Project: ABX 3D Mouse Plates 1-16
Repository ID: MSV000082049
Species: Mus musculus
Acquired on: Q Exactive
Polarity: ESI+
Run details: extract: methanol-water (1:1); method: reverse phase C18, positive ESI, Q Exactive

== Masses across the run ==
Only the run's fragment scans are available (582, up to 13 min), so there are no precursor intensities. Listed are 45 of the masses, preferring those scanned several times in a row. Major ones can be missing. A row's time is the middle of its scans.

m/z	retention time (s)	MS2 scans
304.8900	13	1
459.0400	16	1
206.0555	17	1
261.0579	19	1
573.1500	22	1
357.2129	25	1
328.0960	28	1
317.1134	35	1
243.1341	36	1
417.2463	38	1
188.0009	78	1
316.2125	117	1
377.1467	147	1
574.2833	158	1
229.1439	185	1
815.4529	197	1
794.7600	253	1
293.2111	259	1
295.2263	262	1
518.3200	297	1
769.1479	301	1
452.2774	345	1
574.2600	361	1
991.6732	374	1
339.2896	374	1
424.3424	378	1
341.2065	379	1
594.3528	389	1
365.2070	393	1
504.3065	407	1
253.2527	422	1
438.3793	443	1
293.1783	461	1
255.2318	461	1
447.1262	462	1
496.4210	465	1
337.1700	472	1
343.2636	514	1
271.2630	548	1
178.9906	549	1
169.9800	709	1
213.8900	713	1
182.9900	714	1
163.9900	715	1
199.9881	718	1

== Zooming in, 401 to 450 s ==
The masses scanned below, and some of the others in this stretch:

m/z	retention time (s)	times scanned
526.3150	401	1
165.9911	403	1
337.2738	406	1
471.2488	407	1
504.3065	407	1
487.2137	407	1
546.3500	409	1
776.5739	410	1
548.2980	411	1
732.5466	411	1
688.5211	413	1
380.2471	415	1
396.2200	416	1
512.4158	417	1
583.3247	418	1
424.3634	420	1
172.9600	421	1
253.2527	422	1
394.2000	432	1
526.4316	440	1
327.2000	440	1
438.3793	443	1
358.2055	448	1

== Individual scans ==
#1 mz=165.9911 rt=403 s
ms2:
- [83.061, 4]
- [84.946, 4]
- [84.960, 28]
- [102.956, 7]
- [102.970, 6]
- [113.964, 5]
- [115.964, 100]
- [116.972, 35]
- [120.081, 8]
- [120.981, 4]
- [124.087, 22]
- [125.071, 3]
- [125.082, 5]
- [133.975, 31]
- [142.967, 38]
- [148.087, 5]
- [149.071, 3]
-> Likely inorganic or metal-containing ion.

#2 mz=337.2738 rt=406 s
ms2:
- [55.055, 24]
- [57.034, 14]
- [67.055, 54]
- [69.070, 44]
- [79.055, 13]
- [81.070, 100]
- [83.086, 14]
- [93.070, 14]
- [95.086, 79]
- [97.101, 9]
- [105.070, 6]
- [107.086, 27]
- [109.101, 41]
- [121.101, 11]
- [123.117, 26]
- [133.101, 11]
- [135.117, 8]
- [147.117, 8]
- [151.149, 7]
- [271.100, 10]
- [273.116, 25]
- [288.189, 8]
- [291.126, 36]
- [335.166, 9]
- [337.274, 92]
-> Tentatively the lipid MG 18:2 (C21H38O4, [M+H-H2O]+).
Fragment ions:
  337.274 precursor
  151.149 C11H19+
  147.117 C11H15+
  135.117 C10H15+
  133.101 C10H13+
  123.117 C9H15+
  121.101 C9H13+
  109.101 C8H13+
  107.086 C8H11+
  105.070 C8H9+
  97.101 C7H13+
  95.086 C7H11+
  93.070 C7H9+
  83.086 C6H11+
  81.070 C6H9+
  79.055 C6H7+
  69.070 C5H9+
  67.055 C5H7+
  57.034 C3H5O+
  55.055 C4H7+

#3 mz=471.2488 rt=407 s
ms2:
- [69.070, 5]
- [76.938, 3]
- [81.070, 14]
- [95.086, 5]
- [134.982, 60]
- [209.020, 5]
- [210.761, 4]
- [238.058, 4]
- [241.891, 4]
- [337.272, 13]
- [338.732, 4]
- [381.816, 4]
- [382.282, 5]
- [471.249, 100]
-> Tentatively CCCCCC=CCC=CCCCCCCCC(=O)OCC(O)COP(=O)(O)OC or a related isomer (C22H41O7P, [M+Na]+). Likely class: Glycerophospholipids.
Fragment ions:
  471.249 precursor
  337.272 C19H38NaO3+
  134.982 CH5NaO4P+
  95.086 C7H11+
  81.070 C6H9+
  69.070 C5H9+

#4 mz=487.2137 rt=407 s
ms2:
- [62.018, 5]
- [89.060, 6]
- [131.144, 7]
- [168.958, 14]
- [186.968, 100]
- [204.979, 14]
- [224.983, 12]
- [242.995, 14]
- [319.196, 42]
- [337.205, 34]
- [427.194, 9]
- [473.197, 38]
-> Fragments with one fitting formula: 131.144 C8H19O+, 89.060 C4H9O2+. No formula scored well. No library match.

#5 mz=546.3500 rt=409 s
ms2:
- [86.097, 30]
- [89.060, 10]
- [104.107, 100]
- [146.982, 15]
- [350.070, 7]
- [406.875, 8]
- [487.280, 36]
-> Tentatively the lipid LPC 18:0 (C26H54NO7P, [M+Na]+).
Fragment ions:
  487.280 C23H45NaO7P+
  146.982 C2H5NaO4P+
  104.107 C5H14NO+
  86.097 C5H12N+

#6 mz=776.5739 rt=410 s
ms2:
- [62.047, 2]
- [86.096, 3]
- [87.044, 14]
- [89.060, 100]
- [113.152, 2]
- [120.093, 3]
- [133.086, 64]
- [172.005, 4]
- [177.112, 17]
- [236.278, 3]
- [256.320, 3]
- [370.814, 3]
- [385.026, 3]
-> Ion formula probably C38H82NO14+. Likely class: Organooxygen compounds.
Fragment ions:
  177.112 C8H17O4+
  133.086 C6H13O3+
  89.060 C4H9O2+
  87.044 C4H7O2+
Ranked candidates for C38H78O14 [M+NH4]+:
  42% CCCCCCCCCCCCOCCOCCOCCOCCOCCOCCOCCOCCOCCOCCOCCOCCOCCO
  58% other

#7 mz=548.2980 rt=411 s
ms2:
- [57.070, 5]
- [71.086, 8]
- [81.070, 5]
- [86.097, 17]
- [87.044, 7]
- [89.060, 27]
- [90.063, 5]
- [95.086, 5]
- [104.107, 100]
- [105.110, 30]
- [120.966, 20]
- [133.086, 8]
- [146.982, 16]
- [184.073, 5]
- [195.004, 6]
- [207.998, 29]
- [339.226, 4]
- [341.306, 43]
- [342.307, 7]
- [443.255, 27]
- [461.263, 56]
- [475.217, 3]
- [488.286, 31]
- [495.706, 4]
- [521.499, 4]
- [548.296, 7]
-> Tentatively the lipid LPS 18:0 (C24H48NO9P, [M+Na]+).
Fragment ions:
  548.296 precursor
  461.263 C21H43NaO7P+
  341.306 C21H41O3+
  207.998 C3H8NNaO6P+
  195.004 C3H9NaO6P+
  146.982 C2H5NaO4P+
  133.086 C6H13O3+
  104.107 C5H14NO+
  95.086 C7H11+
  89.060 C4H9O2+
  87.044 C4H7O2+
  86.097 C5H12N+
  81.070 C6H9+
  71.086 C5H11+
  57.070 C4H9+

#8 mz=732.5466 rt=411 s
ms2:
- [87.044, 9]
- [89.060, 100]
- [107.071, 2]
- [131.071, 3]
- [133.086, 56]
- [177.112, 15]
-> Tentatively CCCCCCCCCCCCOCCOCCOCCOCCOCCOCCOCCOCCOCCOCCOCCOCCO or a related isomer (C36H74O13, [M+NH4]+). Likely class: Organooxygen compounds.
Fragment ions:
  177.112 C8H17O4+
  133.086 C6H13O3+
  89.060 C4H9O2+
  87.044 C4H7O2+

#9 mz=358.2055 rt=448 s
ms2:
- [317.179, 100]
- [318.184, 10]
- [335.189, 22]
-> Formula candidates: C18H32NO4S+, score 0.11. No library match.

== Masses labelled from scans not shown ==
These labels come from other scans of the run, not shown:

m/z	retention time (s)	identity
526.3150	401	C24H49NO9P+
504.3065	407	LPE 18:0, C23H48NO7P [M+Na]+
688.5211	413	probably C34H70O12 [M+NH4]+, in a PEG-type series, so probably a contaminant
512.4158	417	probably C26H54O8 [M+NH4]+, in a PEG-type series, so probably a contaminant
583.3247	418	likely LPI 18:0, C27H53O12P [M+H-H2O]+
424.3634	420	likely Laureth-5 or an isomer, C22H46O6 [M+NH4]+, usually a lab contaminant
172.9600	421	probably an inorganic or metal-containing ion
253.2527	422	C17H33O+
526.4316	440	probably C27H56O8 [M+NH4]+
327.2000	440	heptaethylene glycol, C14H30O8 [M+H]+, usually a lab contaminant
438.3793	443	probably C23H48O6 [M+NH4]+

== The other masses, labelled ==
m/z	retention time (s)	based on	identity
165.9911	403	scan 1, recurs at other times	probably an inorganic or metal-containing ion (perhaps background, or a peak's tail)
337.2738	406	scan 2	tentatively MG 18:2, C21H38O4 [M+H-H2O]+
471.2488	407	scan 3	tentatively CCCCCC=CCC=CCCCCCCCC(=O)OCC(O)COP(=O)(O)OC or an isomer, C22H41O7P [M+Na]+
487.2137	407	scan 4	unknown
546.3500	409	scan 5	tentatively LPC 18:0, C26H54NO7P [M+Na]+
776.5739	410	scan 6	tentatively C38H82NO14+, in a PEG-type series, so probably a contaminant
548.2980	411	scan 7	tentatively LPS 18:0, C24H48NO9P [M+Na]+
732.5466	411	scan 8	tentatively CCCCCCCCCCCCOCCOCCOCCOCCOCCOCCOCCOCCOCCOCCOCCOCCO or an isomer, C36H74O13 [M+NH4]+, usually a lab contaminant
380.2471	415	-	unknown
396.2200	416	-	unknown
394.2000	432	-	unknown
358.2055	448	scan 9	unknown